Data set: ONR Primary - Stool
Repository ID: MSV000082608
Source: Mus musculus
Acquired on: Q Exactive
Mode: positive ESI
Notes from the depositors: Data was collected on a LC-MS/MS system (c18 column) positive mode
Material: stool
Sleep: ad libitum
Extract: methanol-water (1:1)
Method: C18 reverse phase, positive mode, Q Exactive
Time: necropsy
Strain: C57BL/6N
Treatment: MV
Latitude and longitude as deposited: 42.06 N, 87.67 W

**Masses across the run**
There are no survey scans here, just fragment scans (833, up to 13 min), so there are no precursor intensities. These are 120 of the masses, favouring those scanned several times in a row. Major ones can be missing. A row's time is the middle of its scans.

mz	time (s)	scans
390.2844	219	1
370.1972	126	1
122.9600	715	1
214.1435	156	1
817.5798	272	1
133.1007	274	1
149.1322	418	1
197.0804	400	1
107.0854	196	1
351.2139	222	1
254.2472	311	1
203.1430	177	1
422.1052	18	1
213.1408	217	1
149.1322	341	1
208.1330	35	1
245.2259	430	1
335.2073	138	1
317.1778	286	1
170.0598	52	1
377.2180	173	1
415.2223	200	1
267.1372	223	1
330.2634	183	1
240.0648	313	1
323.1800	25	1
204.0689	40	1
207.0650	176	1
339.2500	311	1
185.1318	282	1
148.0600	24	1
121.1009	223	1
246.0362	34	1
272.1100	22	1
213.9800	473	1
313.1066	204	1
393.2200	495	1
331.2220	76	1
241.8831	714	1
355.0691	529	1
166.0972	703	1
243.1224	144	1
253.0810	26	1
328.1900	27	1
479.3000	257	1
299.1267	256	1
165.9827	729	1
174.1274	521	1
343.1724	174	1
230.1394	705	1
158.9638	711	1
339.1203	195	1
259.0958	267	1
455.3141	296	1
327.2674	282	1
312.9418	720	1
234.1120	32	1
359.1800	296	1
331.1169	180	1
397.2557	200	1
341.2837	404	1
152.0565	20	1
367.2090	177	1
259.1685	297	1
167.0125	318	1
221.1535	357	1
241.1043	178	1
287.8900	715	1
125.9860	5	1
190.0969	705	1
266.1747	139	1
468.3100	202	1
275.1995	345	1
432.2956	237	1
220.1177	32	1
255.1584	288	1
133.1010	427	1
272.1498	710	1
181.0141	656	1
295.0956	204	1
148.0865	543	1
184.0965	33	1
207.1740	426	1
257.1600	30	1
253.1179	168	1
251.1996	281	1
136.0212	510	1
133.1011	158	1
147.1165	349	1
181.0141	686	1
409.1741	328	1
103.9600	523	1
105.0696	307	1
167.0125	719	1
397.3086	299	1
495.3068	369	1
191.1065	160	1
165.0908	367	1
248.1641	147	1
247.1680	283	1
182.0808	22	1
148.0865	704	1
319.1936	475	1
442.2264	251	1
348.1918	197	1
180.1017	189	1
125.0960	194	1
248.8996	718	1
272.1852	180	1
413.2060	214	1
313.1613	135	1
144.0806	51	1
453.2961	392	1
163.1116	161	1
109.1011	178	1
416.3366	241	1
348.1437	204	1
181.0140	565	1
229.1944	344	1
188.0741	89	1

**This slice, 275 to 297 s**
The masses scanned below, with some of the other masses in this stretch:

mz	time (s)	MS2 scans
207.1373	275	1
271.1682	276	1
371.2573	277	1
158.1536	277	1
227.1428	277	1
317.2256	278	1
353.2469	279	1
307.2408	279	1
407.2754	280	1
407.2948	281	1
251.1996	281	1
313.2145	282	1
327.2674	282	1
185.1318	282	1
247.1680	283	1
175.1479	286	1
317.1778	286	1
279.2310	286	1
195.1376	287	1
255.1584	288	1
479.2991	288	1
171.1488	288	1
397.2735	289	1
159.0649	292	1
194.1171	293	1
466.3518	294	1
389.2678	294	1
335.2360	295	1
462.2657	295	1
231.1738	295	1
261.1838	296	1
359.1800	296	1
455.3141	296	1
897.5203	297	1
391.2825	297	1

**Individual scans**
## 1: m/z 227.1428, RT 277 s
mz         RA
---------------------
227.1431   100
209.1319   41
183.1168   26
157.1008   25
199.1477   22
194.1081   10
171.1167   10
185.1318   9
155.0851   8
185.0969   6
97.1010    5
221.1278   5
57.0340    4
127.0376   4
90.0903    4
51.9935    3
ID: Ion formula C16H19O+; adduct and structure open.
Annotated peaks: 227.1431 precursor | 209.1319 C16H17+ loss of H2O | 199.1477 C15H19+ loss of CO | 194.1081 C15H14+• | 185.1318 C14H17+ loss of C2H2O | 183.1168 C14H15+ loss of C2H4O | 171.1167 C13H15+ loss of C3H4O | 157.1008 C12H13+ loss of C4H6O | 155.0851 C12H11+ loss of C4H8O | 97.1010 C7H13+ loss of C9H6O | 57.0340 C3H5O+ loss of C13H14

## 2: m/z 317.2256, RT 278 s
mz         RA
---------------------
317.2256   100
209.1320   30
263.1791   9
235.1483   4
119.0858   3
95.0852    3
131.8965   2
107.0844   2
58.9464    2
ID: Tentative composition C24H29+.
Annotated peaks: 317.2256 precursor | 263.1791 C20H23+ loss of C4H6 | 235.1483 C18H19+ loss of C6H10 | 209.1320 C16H17+ loss of C8H12 | 119.0858 C9H11+ loss of C15H18 | 107.0844 C8H11+ | 95.0852 C7H11+

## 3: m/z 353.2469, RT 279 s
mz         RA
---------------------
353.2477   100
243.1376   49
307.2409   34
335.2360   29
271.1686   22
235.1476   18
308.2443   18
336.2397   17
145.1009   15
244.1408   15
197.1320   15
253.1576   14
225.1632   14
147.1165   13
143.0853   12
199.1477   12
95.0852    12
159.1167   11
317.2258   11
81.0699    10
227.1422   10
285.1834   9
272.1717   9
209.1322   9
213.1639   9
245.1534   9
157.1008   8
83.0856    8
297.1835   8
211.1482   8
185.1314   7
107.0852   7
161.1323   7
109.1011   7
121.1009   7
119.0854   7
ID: Ion formula C24H33O2+; adduct and structure open. Likely class: Steroids and steroid derivatives.
Annotated peaks: 353.2477 precursor | 335.2360 C24H31O+ loss of H2O | 317.2258 C24H29+ loss of 2 H2O | 307.2409 C23H31+ loss of CH2O2 | 297.1835 C20H25O2+ loss of C4H8 | 285.1834 C19H25O2+ loss of C5H8 | 271.1686 C18H23O2+ loss of C6H10 | 253.1576 C18H21O+ loss of C6H12O | 245.1534 C16H21O2+ loss of C8H12 | 243.1376 C16H19O2+ loss of C8H14 | 235.1476 C18H19+ loss of C6H14O2 | 227.1422 C16H19O+ loss of C8H14O | 225.1632 C17H21+ loss of C7H12O2 | 213.1639 C16H21+ loss of C8H12O2 | 211.1482 C16H19+ loss of C8H14O2 | 209.1322 C16H17+ loss of C8H16O2 | 199.1477 C15H19+ loss of C9H14O2 | 197.1320 C15H17+ loss of C9H16O2 | 185.1314 C14H17+ loss of C10H16O2 | 161.1323 C12H17+ loss of C12H16O2 | 159.1167 C12H15+ loss of C12H18O2 | 157.1008 C12H13+ loss of C12H20O2 | 147.1165 C11H15+ | 145.1009 C11H13+ | 143.0853 C11H11+ | 121.1009 C9H13+ | 119.0854 C9H11+ | 109.1011 C8H13+ | 107.0852 C8H11+ | 95.0852 C7H11+ | 83.0856 C6H11+ | 81.0699 C6H9+

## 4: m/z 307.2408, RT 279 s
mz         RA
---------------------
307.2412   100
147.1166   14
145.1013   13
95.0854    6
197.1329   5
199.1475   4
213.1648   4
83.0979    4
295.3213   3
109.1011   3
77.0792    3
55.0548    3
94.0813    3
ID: Tentative composition C23H31+. This ion alone may not settle the call.
Annotated peaks: 307.2412 precursor | 199.1475 C15H19+ loss of C8H12 | 197.1329 C15H17+ loss of C8H14 | 147.1166 C11H15+ loss of C12H16 | 145.1013 C11H13+ loss of C12H18 | 109.1011 C8H13+ loss of C15H18 | 95.0854 C7H11+ | 55.0548 C4H7+

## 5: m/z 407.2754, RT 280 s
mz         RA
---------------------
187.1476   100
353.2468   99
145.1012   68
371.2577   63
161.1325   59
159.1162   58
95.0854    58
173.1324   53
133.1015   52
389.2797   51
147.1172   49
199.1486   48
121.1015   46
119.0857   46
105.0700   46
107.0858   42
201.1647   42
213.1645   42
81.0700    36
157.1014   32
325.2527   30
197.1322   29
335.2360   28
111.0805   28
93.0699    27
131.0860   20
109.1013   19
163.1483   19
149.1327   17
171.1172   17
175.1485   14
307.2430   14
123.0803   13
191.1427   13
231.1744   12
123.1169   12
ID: By mass alone: 173.1324 C13H17+, 171.1172 C13H15+, 163.1483 C12H19+, 161.1325 C12H17+, 159.1162 C12H15+, 157.1014 C12H13+, 149.1327 C11H17+, 147.1172 C11H15+, 145.1012 C11H13+, 133.1015 C10H13+, 131.0860 C10H11+, 123.1169 C9H15+, 123.0803 C8H11O+, 121.1015 C9H13+, 119.0857 C9H11+, 111.0805 C7H11O+, 109.1013 C8H13+, 107.0858 C8H11+, 105.0700 C8H9+, 95.0854 C7H11+, 93.0699 C7H9+, 81.0700 C6H9+.

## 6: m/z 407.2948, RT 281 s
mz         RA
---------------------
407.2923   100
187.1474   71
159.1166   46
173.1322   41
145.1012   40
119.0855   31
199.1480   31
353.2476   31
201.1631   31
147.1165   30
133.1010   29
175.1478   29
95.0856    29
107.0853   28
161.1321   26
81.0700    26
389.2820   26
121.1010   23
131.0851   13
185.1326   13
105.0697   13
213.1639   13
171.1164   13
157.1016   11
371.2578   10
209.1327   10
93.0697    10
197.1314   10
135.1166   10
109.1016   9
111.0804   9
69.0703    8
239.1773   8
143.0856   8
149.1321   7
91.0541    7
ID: Level 4: C28H38O2 | [M+H]+.
Annotated peaks: 407.2923 precursor | 389.2820 C28H37O+ loss of H2O | 353.2476 C24H33O2+ loss of C4H6 | 213.1639 C16H21+ loss of C12H18O2 | 209.1327 C16H17+ loss of C12H22O2 | 201.1631 C15H21+ | 199.1480 C15H19+ | 197.1314 C15H17+ | 187.1474 C14H19+ | 185.1326 C14H17+ | 175.1478 C13H19+ | 173.1322 C13H17+ | 171.1164 C13H15+ | 161.1321 C12H17+ | 159.1166 C12H15+ | 157.1016 C12H13+ | 149.1321 C11H17+ | 147.1165 C11H15+ | 145.1012 C11H13+ | 143.0856 C11H11+ | 135.1166 C10H15+ | 133.1010 C10H13+ | 131.0851 C10H11+ | 121.1010 C9H13+ | 119.0855 C9H11+ | 111.0804 C7H11O+ | 109.1016 C8H13+ | 107.0853 C8H11+ | 105.0697 C8H9+ | 95.0856 C7H11+ | 93.0697 C7H9+ | 91.0541 C7H7+ | 81.0700 C6H9+ | 69.0703 C5H9+

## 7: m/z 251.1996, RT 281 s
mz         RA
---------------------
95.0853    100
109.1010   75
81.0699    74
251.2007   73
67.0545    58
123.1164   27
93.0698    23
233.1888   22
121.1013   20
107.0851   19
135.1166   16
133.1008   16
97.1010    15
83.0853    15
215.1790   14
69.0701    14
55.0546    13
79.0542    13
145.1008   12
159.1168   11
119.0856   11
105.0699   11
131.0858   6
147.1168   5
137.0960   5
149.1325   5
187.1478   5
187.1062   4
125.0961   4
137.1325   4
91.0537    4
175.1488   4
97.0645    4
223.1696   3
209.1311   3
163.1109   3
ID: Ion formula C16H27O2+; adduct and structure open. Likely class: Fatty Acyls.
Annotated peaks: 251.2007 precursor | 233.1888 C16H25O+ loss of H2O | 215.1790 C16H23+ loss of 2 H2O | 187.1478 C14H19+ | 149.1325 C11H17+ loss of C5H10O2 | 147.1168 C11H15+ loss of C5H12O2 | 137.1325 C10H17+ loss of C6H10O2 | 137.0960 C9H13O+ loss of C7H14O | 135.1166 C10H15+ loss of C6H12O2 | 133.1008 C10H13+ loss of C6H14O2 | 131.0858 C10H11+ | 125.0961 C8H13O+ loss of C8H14O | 123.1164 C9H15+ loss of C7H12O2 | 121.1013 C9H13+ loss of C7H14O2 | 119.0856 C9H11+ loss of C7H16O2 | 109.1010 C8H13+ loss of C8H14O2 | 107.0851 C8H11+ loss of C8H16O2 | 105.0699 C8H9+ loss of C8H18O2 | 97.1010 C7H13+ loss of C9H14O2 | 95.0853 C7H11+ loss of C9H16O2 | 93.0698 C7H9+ loss of C9H18O2 | 83.0853 C6H11+ loss of C10H16O2 | 81.0699 C6H9+ loss of C10H18O2 | 79.0542 C6H7+ loss of C10H20O2 | 69.0701 C5H9+ loss of C11H18O2 | 67.0545 C5H7+ loss of C11H20O2 | 55.0546 C4H7+ loss of C12H20O2

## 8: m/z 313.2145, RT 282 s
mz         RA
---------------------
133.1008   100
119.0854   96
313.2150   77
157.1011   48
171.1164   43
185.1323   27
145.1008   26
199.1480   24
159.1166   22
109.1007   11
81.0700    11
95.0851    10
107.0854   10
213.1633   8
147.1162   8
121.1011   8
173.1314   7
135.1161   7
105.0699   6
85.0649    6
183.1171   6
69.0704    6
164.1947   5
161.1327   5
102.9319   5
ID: Ion formula C21H29O2+; adduct and structure open.
Annotated peaks: 313.2150 precursor | 213.1633 C16H21+ loss of C5H8O2 | 199.1480 C15H19+ loss of C6H10O2 | 185.1323 C14H17+ loss of C7H12O2 | 183.1171 C14H15+ loss of C7H14O2 | 173.1314 C13H17+ loss of C8H12O2 | 171.1164 C13H15+ loss of C8H14O2 | 161.1327 C12H17+ loss of C9H12O2 | 159.1166 C12H15+ loss of C9H14O2 | 157.1011 C12H13+ loss of C9H16O2 | 147.1162 C11H15+ loss of C10H14O2 | 145.1008 C11H13+ loss of C10H16O2 | 135.1161 C10H15+ loss of C11H14O2 | 133.1008 C10H13+ loss of C11H16O2 | 121.1011 C9H13+ loss of C12H16O2 | 119.0854 C9H11+ loss of C12H18O2 | 109.1007 C8H13+ | 107.0854 C8H11+ | 105.0699 C8H9+ | 95.0851 C7H11+ | 85.0649 C5H9O+ | 81.0700 C6H9+ | 69.0704 C5H9+

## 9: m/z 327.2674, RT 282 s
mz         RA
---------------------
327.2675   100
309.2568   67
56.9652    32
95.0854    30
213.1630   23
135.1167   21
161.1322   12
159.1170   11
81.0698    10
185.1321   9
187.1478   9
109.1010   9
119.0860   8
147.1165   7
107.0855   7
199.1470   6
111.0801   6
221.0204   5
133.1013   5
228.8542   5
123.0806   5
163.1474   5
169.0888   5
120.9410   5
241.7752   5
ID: Ion formula C23H35O+; adduct and structure open.
Candidates for C23H34O [M+H]+, with the chance of each: C#CC(C)C1CCC2C3CC=C4CC(O)CCC4(C)C3CCC12C: 0.14 | C=C1C=CCC23CCC4C(CCC5CC(O)CCC54C)C2CCC13: 0.10 | C#CC1(C(C)=O)CCC2C3CCC4CCCCC4(C)C3CCC21C: 0.08 | CC#CC1(C)CCC2C3CCC4CC(=O)CCC4(C)C3CCC21C: 0.06 | CC(=O)C1=C(C)CC2C3CC=C4CC(C)CCC4(C)C3CCC12C: 0.04 | something else: 0.58
Annotated peaks: 327.2675 precursor | 309.2568 C23H33+ loss of H2O | 213.1630 C16H21+ loss of C7H14O | 199.1470 C15H19+ loss of C8H16O | 187.1478 C14H19+ loss of C9H16O | 185.1321 C14H17+ loss of C9H18O | 163.1474 C12H19+ loss of C11H16O | 161.1322 C12H17+ loss of C11H18O | 159.1170 C12H15+ loss of C11H20O | 147.1165 C11H15+ loss of C12H20O | 135.1167 C10H15+ loss of C13H20O | 133.1013 C10H13+ loss of C13H22O | 123.0806 C8H11O+ | 119.0860 C9H11+ | 111.0801 C7H11O+ | 109.1010 C8H13+ | 107.0855 C8H11+ | 95.0854 C7H11+ | 81.0698 C6H9+

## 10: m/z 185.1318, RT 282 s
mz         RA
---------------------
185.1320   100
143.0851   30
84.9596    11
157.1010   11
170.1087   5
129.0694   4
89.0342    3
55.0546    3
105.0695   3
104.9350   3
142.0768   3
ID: Ion formula C14H17+; adduct and structure open.
Annotated peaks: 185.1320 precursor | 170.1087 C13H14+• | 157.1010 C12H13+ loss of C2H4 | 143.0851 C11H11+ loss of C3H6 | 129.0694 C10H9+ loss of C4H8 | 105.0695 C8H9+ loss of C6H8 | 55.0546 C4H7+ loss of C10H10

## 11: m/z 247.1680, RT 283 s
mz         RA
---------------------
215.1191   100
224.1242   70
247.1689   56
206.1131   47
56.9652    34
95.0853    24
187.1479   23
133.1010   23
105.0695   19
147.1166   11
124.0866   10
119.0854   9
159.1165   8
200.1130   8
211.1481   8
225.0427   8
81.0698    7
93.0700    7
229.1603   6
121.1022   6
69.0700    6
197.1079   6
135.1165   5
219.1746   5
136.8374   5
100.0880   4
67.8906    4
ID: Ion formula C16H23O2+; adduct and structure open. Some main peaks are unassigned, so the spectrum may be mixed.

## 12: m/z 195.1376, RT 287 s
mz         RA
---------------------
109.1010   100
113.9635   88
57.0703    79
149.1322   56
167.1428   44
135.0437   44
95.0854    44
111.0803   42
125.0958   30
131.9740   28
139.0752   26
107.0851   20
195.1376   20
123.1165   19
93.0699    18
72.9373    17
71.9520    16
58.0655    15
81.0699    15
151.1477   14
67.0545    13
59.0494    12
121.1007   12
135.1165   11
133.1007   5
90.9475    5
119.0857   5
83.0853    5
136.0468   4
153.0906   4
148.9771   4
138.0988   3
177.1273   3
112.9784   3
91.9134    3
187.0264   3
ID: Ion C12H19O2+, likely [M+H]+ of C12H18O2; structure open.
Annotated peaks: 195.1376 precursor | 167.1428 C11H19O+ loss of CO | 153.0906 C9H13O2+ loss of C3H6 | 151.1477 C11H19+ loss of CO2 | 149.1322 C11H17+ loss of CH2O2 | 139.0752 C8H11O2+ loss of C4H8 | 135.1165 C10H15+ loss of C2H4O2 | 133.1007 C10H13+ loss of C2H6O2 | 125.0958 C8H13O+ loss of C4H6O | 123.1165 C9H15+ loss of C3H4O2 | 121.1007 C9H13+ loss of C3H6O2 | 119.0857 C9H11+ loss of C3H8O2 | 111.0803 C7H11O+ loss of C5H8O | 109.1010 C8H13+ loss of C4H6O2 | 107.0851 C8H11+ loss of C4H8O2 | 95.0854 C7H11+ loss of C5H8O2 | 93.0699 C7H9+ loss of C5H10O2 | 83.0853 C6H11+ loss of C6H8O2 | 81.0699 C6H9+ loss of C6H10O2 | 67.0545 C5H7+ loss of C7H12O2 | 59.0494 C3H7O+ loss of C9H12O | 57.0703 C4H9+ loss of C8H10O2

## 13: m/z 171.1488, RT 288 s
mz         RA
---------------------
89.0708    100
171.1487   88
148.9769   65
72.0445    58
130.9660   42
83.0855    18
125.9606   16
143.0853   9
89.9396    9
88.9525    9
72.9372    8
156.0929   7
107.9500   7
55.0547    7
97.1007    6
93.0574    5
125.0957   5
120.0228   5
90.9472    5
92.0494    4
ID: Tentatively 3-Cyclohexyl-1,1-dimethylurea, CN(C)C(=O)NC1CCCCC1 (C9H18N2O, [M+H]+).
Candidates for C9H18N2O [M+H]+, with the chance of each: 3-Cyclohexyl-1,1-dimethylurea, CN(C)C(=O)NC1CCCCC1: 0.59 | something else: 0.41
Annotated peaks: 171.1487 precursor | 125.0957 C8H13O+ loss of CH6N2 | 97.1007 C7H13+ loss of C2H6N2O | 92.0494 C6H6N+ | 89.0708 C3H9N2O+ loss of C6H10 | 83.0855 C6H11+ loss of C3H8N2O | 72.0445 C3H6NO+ loss of C6H13N | 55.0547 C4H7+ loss of C5H12N2O

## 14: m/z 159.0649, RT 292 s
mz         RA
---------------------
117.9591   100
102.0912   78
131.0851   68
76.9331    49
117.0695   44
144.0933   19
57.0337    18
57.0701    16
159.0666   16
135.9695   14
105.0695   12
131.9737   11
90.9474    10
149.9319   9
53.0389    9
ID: Likely inorganic or metal-containing ion. This scan alone may not settle the call.

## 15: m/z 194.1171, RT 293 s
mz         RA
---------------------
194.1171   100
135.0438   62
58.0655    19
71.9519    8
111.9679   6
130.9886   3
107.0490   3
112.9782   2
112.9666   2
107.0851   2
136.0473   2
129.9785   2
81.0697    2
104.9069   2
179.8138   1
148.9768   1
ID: Ion C11H16NO2+, likely [M]+ of C11H16NO2; structure open.
Candidates for C11H16NO2 [M]+, with the chance of each: (4-carboxyphenyl)methyl-trimethylazanium, C[N+](C)(C)Cc1ccc(C(=O)O)cc1: 0.48 | (3-carboxyphenyl)methyl-trimethylazanium, C[N+](C)(C)Cc1cccc(C(=O)O)c1: 0.03 | something else: 0.49
Annotated peaks: 194.1171 precursor | 135.0438 C8H7O2+ loss of C3H9N | 107.0490 C7H7O+ loss of C4H9NO | 58.0655 C3H8N+ loss of C8H8O2

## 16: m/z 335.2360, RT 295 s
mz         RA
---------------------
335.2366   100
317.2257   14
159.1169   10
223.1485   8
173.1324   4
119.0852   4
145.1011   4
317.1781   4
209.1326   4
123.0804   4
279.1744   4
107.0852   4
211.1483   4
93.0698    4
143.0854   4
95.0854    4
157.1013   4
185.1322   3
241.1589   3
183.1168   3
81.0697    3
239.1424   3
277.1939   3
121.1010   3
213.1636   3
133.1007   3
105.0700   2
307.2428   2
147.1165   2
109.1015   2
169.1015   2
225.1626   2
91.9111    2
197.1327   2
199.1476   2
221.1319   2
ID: Ion formula C24H31O+; adduct and structure open. This scan alone may not settle the call.
Annotated peaks: 335.2366 precursor | 317.2257 C24H29+ loss of H2O | 307.2428 C23H31+ loss of CO | 279.1744 C20H23O+ loss of C4H8 | 277.1939 C21H25+ loss of C3H6O | 241.1589 C17H21O+ loss of C7H10 | 239.1424 C17H19O+ loss of C7H12 | 225.1626 C17H21+ loss of C7H10O | 223.1485 C17H19+ loss of C7H12O | 221.1319 C17H17+ loss of C7H14O | 213.1636 C16H21+ loss of C8H10O | 211.1483 C16H19+ loss of C8H12O | 209.1326 C16H17+ loss of C8H14O | 199.1476 C15H19+ loss of C9H12O | 197.1327 C15H17+ loss of C9H14O | 185.1322 C14H17+ loss of C10H14O | 183.1168 C14H15+ loss of C10H16O | 173.1324 C13H17+ loss of C11H14O | 169.1015 C13H13+ loss of C11H18O | 159.1169 C12H15+ loss of C12H16O | 157.1013 C12H13+ loss of C12H18O | 147.1165 C11H15+ loss of C13H16O | 145.1011 C11H13+ loss of C13H18O | 143.0854 C11H11+ loss of C13H20O | 133.1007 C10H13+ | 123.0804 C8H11O+ | 121.1010 C9H13+ | 119.0852 C9H11+ | 109.1015 C8H13+ | 107.0852 C8H11+ | 105.0700 C8H9+ | 95.0854 C7H11+ | 93.0698 C7H9+ | 81.0697 C6H9+

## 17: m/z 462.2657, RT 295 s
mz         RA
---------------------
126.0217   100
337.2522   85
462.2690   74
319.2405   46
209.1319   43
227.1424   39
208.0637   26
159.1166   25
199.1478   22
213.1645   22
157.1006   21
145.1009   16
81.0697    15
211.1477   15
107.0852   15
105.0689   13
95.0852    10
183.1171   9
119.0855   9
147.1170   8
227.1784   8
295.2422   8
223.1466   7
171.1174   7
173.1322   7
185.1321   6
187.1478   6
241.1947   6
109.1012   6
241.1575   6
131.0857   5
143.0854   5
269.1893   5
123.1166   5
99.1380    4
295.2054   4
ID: Tentative composition C26H40NO4S+.
Annotated peaks: 462.2690 precursor | 337.2522 C24H33O+ loss of C2H7NO3S | 319.2405 C24H31+ | 295.2422 C22H31+ loss of C4H9NO4S | 295.2054 C21H27O+ loss of C5H13NO3S | 269.1893 C19H25O+ loss of C7H15NO3S | 241.1947 C18H25+ | 241.1575 C17H21O+ | 227.1784 C17H23+ | 227.1424 C16H19O+ | 211.1477 C16H19+ | 209.1319 C16H17+ | 208.0637 C7H14NO4S+ | 199.1478 C15H19+ | 187.1478 C14H19+ | 185.1321 C14H17+ | 183.1171 C14H15+ | 173.1322 C13H17+ | 171.1174 C13H15+ | 159.1166 C12H15+ | 157.1006 C12H13+ | 147.1170 C11H15+ | 145.1009 C11H13+ | 143.0854 C11H11+ | 131.0857 C10H11+ | 126.0217 C2H8NO3S+ | 123.1166 C9H15+ | 119.0855 C9H11+ | 109.1012 C8H13+ | 107.0852 C8H11+ | 105.0689 C8H9+ | 95.0852 C7H11+ | 81.0697 C6H9+

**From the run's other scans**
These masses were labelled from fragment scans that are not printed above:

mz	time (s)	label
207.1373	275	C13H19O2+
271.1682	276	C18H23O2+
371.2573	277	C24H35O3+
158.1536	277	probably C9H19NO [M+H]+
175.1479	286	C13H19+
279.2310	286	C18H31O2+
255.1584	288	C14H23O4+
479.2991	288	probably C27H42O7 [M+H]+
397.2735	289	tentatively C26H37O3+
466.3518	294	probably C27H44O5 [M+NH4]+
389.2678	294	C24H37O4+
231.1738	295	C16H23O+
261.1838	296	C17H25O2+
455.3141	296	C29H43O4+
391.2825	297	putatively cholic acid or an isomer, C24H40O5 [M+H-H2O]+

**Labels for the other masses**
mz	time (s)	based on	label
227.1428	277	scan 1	C16H19O+
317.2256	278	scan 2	tentatively C24H29+
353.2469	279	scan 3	C24H33O2+
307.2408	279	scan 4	tentatively C23H31+
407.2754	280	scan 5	unknown
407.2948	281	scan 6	probably C28H38O2 [M+H]+
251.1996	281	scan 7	C16H27O2+
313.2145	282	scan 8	C21H29O2+
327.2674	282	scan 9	C23H35O+
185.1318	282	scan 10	C14H17+
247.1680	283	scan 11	probably C16H23O2+ (the spectrum may be mixed)
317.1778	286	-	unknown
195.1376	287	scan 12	probably C12H18O2 [M+H]+
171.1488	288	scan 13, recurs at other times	tentatively 3-Cyclohexyl-1,1-dimethylurea, C9H18N2O [M+H]+ (perhaps background, or a peak's tail)
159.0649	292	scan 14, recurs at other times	probably an inorganic or metal-containing ion (perhaps background, or a peak's tail)
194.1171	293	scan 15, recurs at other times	probably C11H16NO2 [M]+ (perhaps background, or a peak's tail)
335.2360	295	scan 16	probably C24H31O+
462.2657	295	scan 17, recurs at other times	tentatively C26H40NO4S+ (perhaps background, or a peak's tail)
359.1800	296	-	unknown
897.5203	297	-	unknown